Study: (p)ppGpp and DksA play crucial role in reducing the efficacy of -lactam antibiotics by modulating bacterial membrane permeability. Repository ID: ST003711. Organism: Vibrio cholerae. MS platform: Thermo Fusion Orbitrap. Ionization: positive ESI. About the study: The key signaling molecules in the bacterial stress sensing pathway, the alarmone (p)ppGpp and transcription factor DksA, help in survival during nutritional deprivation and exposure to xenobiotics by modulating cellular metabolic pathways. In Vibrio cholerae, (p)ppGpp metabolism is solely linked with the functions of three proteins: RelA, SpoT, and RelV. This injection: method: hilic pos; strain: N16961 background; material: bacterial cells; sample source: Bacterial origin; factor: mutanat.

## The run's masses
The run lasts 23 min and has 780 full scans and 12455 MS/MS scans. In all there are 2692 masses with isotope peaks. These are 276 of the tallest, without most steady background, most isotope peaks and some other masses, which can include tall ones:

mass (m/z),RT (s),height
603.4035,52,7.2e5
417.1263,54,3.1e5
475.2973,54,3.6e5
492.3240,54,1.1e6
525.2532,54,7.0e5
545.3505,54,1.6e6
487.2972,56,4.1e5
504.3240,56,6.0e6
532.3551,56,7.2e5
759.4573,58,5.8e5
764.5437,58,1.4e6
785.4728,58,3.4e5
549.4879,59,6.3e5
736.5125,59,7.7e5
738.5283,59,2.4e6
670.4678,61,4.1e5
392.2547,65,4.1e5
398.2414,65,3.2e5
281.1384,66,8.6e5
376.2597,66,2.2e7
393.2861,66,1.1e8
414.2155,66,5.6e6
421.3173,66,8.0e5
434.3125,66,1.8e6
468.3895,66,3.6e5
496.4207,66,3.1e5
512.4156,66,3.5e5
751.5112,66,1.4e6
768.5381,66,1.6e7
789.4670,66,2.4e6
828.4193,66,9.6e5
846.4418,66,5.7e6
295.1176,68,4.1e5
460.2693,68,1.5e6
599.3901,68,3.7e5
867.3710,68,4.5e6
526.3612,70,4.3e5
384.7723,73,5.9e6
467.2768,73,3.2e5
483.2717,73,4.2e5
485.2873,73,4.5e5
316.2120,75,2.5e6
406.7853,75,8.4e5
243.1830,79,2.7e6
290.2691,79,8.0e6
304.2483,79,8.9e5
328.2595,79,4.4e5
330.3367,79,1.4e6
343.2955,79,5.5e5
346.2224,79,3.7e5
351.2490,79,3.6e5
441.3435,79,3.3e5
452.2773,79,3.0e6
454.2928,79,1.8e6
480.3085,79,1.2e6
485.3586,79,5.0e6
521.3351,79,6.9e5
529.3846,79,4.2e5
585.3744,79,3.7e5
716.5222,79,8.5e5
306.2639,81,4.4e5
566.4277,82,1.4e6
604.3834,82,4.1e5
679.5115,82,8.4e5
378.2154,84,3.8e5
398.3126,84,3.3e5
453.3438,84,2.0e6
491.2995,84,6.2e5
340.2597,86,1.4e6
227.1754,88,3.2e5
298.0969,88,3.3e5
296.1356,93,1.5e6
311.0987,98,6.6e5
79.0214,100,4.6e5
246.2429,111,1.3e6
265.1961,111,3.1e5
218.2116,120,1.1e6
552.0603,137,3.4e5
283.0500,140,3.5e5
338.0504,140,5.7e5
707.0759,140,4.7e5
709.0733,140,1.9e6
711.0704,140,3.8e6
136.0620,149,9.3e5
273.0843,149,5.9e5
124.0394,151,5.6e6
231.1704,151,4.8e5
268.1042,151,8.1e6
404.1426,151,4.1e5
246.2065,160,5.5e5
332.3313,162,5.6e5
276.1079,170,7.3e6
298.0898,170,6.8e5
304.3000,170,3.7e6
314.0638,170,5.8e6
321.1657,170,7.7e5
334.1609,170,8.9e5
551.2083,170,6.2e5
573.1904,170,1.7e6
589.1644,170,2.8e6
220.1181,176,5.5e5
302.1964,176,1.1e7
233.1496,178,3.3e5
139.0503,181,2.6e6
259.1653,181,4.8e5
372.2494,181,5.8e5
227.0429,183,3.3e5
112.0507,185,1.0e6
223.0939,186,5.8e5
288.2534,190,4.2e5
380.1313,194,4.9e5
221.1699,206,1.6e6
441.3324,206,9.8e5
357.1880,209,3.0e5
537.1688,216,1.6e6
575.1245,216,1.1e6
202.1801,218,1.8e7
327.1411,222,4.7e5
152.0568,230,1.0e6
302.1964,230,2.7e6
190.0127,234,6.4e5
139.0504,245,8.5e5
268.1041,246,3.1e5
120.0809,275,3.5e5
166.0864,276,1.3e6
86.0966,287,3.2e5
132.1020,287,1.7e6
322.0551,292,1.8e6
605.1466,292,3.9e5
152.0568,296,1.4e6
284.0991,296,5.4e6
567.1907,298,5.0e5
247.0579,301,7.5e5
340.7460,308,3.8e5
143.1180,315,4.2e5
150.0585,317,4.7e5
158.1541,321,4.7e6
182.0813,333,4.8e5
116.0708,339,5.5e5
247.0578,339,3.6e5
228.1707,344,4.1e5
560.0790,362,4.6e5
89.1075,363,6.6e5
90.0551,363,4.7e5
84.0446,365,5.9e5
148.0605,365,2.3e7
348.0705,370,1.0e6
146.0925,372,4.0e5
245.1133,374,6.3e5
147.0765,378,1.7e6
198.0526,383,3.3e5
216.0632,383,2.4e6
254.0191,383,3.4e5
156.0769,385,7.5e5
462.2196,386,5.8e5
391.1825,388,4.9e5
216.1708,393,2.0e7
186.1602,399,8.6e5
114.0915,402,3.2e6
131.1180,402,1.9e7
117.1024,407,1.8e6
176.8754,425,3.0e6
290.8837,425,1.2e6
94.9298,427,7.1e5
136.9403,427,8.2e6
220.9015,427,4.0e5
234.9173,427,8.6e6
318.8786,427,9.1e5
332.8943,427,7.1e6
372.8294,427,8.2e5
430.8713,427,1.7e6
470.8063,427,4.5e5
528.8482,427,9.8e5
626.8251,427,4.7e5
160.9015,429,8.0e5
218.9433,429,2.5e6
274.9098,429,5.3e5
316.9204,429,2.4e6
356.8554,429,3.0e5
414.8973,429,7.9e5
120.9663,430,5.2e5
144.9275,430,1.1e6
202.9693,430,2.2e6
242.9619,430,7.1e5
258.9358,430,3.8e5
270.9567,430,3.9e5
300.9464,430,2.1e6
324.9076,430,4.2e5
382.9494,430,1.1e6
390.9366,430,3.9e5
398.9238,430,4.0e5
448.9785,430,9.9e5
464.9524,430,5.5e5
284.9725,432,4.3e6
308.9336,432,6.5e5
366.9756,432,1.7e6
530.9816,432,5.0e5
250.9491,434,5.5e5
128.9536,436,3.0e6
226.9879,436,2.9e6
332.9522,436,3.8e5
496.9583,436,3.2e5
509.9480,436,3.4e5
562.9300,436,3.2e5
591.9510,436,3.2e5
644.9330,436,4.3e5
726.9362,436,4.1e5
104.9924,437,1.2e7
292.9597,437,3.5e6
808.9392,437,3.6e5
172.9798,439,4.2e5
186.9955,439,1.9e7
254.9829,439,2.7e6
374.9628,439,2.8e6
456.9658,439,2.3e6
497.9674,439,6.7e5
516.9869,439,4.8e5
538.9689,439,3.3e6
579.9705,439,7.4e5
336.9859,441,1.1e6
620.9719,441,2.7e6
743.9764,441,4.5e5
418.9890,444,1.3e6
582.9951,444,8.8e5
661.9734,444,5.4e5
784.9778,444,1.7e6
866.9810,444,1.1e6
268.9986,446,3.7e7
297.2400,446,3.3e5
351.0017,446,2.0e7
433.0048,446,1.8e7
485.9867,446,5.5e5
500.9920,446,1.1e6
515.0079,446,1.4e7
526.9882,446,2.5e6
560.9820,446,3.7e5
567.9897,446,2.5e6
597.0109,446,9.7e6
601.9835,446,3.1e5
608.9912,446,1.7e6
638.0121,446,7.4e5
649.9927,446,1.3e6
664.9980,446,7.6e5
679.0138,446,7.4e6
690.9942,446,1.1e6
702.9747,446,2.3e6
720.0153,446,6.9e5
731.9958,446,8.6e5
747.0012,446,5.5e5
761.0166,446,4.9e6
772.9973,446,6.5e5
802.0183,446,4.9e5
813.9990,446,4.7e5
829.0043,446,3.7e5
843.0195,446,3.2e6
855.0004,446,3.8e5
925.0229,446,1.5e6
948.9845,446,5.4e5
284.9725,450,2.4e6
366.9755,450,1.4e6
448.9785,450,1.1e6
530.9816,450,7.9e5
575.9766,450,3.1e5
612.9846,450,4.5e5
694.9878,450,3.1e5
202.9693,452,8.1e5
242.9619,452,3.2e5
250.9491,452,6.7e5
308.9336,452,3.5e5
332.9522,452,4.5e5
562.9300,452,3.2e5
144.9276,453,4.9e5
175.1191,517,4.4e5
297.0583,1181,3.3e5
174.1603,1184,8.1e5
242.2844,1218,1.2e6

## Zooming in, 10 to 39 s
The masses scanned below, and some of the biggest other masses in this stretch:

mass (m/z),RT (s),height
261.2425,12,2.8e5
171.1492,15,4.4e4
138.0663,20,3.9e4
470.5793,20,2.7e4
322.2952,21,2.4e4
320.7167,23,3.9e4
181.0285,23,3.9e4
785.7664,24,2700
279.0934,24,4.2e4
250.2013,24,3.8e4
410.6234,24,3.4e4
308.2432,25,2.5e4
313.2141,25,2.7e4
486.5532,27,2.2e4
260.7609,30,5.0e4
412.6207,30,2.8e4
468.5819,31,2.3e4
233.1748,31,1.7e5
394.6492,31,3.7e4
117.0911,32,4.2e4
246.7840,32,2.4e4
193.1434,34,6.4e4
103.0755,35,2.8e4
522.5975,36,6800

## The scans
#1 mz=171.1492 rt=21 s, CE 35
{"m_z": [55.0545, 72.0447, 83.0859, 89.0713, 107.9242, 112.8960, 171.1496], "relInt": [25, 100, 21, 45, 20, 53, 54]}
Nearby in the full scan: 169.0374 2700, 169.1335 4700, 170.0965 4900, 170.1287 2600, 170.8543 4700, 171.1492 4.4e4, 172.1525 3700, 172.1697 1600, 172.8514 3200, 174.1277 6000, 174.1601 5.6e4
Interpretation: Tentatively 3-Cyclohexyl-1,1-dimethylurea, CN(C)C(=O)NC1CCCCC1 (C9H18N2O, [M+H]+).
Assigned peaks: 55.0545: C4H7+; 72.0447: C3H6NO+ (loss of C6H13N); 83.0859: C6H11+ (loss of C3H8N2O); 89.0713: C3H9N2O+ (loss of C6H10); 171.1496: precursor
Ranked candidates for C9H18N2O [M+H]+: 3-Cyclohexyl-1,1-dimethylurea, CN(C)C(=O)NC1CCCCC1 (60%); N,N,4,4,6-pentamethyl-5,6-dihydro-1,3-oxazin-2-amine, CC1CC(C)(C)N=C(N(C)C)O1 (5%); other (35%)

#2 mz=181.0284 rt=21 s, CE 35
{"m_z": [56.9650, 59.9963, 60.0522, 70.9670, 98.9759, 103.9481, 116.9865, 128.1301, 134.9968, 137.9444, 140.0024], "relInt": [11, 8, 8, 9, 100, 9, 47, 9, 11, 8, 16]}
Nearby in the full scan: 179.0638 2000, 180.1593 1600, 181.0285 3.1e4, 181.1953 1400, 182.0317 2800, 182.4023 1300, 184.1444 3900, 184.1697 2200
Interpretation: Likely inorganic or metal-containing ion.

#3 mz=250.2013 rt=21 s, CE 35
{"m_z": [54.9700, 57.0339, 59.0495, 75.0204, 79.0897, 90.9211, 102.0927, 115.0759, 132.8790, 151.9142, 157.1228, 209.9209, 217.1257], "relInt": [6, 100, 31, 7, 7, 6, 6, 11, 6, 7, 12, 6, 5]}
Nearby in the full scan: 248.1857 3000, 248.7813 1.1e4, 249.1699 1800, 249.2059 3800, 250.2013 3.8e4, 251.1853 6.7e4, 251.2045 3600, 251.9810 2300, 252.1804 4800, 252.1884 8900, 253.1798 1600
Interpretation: Likely formula C12H24O4 ([M+NH4]+, ion C12H28NO4+). This scan alone may not settle the call.
Assigned peaks: 57.0339: C3H5O+; 59.0495: C3H7O+; 115.0759: C6H11O2+; 157.1228: C9H17O2+
Ranked candidates for C12H24O4 [M+NH4]+: C=CCOCC(C)OCC(C)OCC(C)O (31%); 2-[2-(2-prop-2-enoxypropoxy)propoxy]propan-1-ol, C=CCOC(C)COC(C)COC(C)CO (7%); other (62%)

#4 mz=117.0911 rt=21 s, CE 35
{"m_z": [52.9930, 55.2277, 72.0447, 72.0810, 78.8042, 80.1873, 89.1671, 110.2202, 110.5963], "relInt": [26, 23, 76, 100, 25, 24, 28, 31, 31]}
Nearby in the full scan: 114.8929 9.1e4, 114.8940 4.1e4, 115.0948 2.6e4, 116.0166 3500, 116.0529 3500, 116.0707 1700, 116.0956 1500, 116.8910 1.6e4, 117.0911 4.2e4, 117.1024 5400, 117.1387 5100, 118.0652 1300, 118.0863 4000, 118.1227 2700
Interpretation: The ion is C6H13O2+. May be an in-source fragment. Much of the strong signal is not assigned to this ion.

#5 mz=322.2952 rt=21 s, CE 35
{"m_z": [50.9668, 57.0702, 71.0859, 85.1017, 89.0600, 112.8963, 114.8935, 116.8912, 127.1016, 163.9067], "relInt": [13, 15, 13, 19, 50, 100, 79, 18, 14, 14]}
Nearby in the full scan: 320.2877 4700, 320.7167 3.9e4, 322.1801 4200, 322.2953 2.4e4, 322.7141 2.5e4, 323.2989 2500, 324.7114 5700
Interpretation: Formula: undetermined. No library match. The spectrum may be mixed.

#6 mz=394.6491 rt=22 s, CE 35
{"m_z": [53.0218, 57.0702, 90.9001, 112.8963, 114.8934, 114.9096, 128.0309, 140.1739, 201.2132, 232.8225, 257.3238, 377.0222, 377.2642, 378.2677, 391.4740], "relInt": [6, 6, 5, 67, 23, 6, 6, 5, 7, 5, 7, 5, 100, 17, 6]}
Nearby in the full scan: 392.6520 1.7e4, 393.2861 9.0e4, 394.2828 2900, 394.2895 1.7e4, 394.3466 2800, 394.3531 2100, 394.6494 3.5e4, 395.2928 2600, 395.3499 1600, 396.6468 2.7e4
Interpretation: Likely inorganic or metal-containing ion. This scan alone may not settle the call.

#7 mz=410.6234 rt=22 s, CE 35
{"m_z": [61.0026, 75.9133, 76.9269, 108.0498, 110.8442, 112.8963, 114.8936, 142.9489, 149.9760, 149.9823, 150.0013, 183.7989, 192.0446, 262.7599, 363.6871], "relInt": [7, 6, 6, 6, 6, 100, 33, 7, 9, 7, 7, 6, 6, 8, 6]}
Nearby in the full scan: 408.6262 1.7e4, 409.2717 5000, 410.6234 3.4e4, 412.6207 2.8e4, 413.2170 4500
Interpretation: Likely inorganic or metal-containing ion.

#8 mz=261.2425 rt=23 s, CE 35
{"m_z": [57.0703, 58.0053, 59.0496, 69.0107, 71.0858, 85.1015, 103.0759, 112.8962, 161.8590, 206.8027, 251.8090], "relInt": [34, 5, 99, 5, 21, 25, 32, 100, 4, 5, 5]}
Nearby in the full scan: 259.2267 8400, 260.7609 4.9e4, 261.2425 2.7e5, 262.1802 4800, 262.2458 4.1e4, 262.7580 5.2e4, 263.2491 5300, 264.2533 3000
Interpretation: Likely formula C15H32O3 ([M+H]+, ion C15H33O3+). Class: Organooxygen compounds.
Assigned peaks: 57.0703: C4H9+; 59.0496: C3H7O+; 71.0858: C5H11+; 85.1015: C6H13+; 103.0759: C5H11O2+
Ranked candidates for C15H32O3 [M+H]+: 1-[2-(2-methoxyethoxy)ethoxy]decane, CCCCCCCCCCOCCOCCOC (45%); other (55%)

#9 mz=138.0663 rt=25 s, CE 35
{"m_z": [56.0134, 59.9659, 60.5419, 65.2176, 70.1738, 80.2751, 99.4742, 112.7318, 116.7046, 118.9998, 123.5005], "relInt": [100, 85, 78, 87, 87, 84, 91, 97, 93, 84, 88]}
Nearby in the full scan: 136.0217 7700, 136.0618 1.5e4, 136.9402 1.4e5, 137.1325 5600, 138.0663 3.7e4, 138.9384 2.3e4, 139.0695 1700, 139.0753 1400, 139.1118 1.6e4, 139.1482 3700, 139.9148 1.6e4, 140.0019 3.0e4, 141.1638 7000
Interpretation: Likely formula C6H7N3O ([M+H]+, ion C6H8N3O+). Much of the strong signal is not assigned to this ion.

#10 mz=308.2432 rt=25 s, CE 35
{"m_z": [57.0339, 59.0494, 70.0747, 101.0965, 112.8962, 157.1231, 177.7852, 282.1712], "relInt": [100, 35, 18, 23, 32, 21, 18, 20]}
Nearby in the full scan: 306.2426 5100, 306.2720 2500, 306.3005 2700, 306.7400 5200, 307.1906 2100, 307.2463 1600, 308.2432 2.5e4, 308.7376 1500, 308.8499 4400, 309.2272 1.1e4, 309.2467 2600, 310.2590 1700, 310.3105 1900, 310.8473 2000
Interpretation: Ion formula probably C15H34NO5+. This scan alone may not settle the call.
Assigned peaks: 57.0339: C3H5O+; 59.0494: C3H7O+; 101.0965: C6H13O+; 157.1231: C9H17O2+

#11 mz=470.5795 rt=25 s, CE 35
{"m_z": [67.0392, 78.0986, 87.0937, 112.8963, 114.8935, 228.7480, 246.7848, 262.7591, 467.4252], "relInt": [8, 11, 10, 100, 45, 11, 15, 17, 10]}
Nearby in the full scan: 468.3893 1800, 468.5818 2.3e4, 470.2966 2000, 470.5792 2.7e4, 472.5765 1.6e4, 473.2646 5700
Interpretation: Likely inorganic or metal-containing ion.

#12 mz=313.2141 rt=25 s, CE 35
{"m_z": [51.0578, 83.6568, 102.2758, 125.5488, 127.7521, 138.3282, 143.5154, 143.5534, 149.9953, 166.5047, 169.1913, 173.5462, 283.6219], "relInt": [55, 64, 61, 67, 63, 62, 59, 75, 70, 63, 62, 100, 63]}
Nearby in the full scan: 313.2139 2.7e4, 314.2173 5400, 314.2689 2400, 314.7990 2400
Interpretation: The ion is C16H34KO3+. Another ion of the same compound would help confirm this. Much of the strong signal is not assigned to this ion.

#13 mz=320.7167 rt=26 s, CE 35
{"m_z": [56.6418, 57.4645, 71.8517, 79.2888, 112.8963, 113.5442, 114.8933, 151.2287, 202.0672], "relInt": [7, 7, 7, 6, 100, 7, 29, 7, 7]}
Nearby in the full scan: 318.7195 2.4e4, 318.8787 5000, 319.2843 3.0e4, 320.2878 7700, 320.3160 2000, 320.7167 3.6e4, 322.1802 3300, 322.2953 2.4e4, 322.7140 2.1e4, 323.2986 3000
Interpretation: Likely inorganic or metal-containing ion. This scan alone may not settle the call.

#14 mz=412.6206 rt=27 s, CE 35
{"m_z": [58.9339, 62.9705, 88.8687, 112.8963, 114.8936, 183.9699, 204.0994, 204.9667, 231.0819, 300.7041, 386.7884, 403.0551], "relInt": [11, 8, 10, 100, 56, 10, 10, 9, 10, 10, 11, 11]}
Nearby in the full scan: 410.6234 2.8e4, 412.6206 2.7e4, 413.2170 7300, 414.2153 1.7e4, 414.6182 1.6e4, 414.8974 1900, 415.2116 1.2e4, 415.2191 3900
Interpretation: Likely inorganic or metal-containing ion.

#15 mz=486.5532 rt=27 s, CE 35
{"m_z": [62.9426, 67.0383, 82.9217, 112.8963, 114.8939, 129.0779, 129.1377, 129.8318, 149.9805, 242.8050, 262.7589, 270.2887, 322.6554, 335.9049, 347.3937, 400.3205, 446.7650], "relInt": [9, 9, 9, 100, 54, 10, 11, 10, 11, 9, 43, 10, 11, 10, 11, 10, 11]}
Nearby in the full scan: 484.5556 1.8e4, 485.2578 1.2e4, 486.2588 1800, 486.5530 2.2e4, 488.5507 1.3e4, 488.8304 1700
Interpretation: Likely inorganic or metal-containing ion.

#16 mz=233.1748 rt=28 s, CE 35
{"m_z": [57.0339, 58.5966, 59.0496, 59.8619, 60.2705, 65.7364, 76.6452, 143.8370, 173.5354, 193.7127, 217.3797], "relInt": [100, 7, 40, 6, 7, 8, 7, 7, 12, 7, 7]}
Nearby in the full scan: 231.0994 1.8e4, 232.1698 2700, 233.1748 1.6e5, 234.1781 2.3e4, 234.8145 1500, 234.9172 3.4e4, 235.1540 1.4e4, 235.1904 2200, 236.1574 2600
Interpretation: The ion is C12H25O4+.
Assigned peaks: 57.0339: C3H5O+; 59.0496: C3H7O+
Ranked candidates: 3-[3-(3-prop-2-enoxypropoxy)propoxy]propan-1-ol, C=CCOCCCOCCCOCCCO as [M+H]+ (6%); Tetrapropylene glycol, CC(O)COC(C)COC(C)COC(C)CO as [M+H-H2O]+ (5%); CC=COC(C)COCC(C)OCC(C)O as [M+H]+ (in silico) (3%); other (86%)

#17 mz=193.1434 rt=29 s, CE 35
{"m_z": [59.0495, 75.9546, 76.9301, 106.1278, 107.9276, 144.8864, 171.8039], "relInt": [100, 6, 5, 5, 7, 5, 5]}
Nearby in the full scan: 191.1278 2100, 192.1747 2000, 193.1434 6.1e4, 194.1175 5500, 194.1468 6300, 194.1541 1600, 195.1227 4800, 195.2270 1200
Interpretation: Ion formula probably C9H21O4+.
Assigned peaks: 59.0495: C3H7O+

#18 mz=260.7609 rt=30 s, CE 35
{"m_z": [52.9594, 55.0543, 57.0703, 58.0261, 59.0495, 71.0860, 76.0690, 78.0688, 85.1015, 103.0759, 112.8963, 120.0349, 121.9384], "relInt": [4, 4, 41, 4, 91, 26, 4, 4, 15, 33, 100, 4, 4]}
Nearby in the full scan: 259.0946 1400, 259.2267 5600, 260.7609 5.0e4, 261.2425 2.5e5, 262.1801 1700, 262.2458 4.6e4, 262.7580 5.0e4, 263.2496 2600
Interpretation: Formula: undetermined. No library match. The spectrum may be mixed.

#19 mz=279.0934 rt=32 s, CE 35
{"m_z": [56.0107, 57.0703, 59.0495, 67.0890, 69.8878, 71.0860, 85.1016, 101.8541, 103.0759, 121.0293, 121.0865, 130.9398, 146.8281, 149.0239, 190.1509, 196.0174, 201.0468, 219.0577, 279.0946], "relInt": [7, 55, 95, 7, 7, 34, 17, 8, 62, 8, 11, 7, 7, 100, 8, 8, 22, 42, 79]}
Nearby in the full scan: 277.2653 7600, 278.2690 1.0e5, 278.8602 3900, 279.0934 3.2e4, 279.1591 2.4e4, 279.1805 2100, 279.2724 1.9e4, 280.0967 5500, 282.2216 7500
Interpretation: Ion formula probably C18H16OP+. The spectrum may be mixed.

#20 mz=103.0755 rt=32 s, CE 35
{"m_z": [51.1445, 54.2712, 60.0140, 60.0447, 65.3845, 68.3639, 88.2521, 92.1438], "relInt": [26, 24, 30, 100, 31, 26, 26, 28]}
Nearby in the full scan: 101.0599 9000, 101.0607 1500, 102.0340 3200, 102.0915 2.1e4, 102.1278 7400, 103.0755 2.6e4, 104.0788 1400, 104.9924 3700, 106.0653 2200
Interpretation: The ion is C5H11O2+. This scan alone may not settle the call. Much of the strong signal is not assigned to this ion.

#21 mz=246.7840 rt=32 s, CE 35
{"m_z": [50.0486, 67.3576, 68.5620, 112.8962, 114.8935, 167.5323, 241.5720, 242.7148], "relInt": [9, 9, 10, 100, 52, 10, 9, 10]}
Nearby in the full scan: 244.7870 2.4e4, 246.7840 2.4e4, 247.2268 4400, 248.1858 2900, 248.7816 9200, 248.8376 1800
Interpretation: Likely inorganic or metal-containing ion. This scan alone may not settle the call.

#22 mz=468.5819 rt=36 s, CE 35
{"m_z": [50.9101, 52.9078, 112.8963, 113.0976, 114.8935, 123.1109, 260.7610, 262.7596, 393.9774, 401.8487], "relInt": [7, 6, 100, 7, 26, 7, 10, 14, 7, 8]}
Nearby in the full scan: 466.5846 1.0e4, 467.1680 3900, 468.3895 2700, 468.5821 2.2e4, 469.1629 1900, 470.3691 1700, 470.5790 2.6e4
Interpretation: Likely inorganic or metal-containing ion.

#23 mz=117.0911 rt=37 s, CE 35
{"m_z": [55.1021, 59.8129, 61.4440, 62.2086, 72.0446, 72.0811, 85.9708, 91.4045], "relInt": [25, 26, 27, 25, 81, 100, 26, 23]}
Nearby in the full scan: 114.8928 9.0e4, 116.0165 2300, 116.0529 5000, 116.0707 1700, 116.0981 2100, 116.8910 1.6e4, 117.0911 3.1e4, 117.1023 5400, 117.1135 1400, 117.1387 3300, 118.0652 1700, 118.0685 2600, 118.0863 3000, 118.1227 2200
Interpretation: The ion is C6H13O2+. May be an in-source fragment. Much of the strong signal is not assigned to this ion.

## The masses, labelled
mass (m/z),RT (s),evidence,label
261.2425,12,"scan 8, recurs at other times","probably C15H32O3 [M+H]+ (perhaps background, or a peak's tail)"
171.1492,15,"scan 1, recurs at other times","tentatively 3-Cyclohexyl-1,1-dimethylurea, C9H18N2O [M+H]+ (perhaps background, or a peak's tail)"
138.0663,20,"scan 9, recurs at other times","probably C6H7N3O [M+H]+ (the spectrum may be mixed) (perhaps background, or a peak's tail)"
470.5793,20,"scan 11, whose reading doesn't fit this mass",not assigned
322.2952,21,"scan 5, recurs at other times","not assigned (perhaps background, or a peak's tail)"
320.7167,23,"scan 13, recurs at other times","probably an inorganic or metal-containing ion (perhaps background, or a peak's tail)"
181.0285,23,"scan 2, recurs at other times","probably an inorganic or metal-containing ion (perhaps background, or a peak's tail)"
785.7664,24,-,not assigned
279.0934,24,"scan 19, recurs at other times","tentatively C18H16OP+ (the spectrum may be mixed) (perhaps background, or a peak's tail)"
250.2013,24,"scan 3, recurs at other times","probably C12H24O4 [M+NH4]+ (perhaps background, or a peak's tail)"
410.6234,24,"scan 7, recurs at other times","probably an inorganic or metal-containing ion (perhaps background, or a peak's tail)"
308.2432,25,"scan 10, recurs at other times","tentatively C15H34NO5+ (perhaps background, or a peak's tail)"
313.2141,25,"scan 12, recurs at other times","probably C16H34KO3+ (the spectrum may be mixed) (perhaps background, or a peak's tail)"
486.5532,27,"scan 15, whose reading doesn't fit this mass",not assigned
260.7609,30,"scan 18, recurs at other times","not assigned (perhaps background, or a peak's tail)"
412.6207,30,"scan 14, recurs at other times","probably an inorganic or metal-containing ion (perhaps background, or a peak's tail)"
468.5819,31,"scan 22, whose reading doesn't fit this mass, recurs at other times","not assigned (perhaps background, or a peak's tail)"
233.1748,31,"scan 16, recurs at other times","C12H25O4+ (perhaps background, or a peak's tail)"
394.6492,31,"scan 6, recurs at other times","probably an inorganic or metal-containing ion (perhaps background, or a peak's tail)"
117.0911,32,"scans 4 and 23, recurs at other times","probably C6H13O2+ (the spectrum may be mixed) (perhaps background, or a peak's tail)"
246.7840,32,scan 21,probably an inorganic or metal-containing ion
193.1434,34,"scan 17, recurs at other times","tentatively C9H21O4+ (perhaps background, or a peak's tail)"
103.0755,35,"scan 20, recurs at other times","probably C5H11O2+ (the spectrum may be mixed) (perhaps background, or a peak's tail)"
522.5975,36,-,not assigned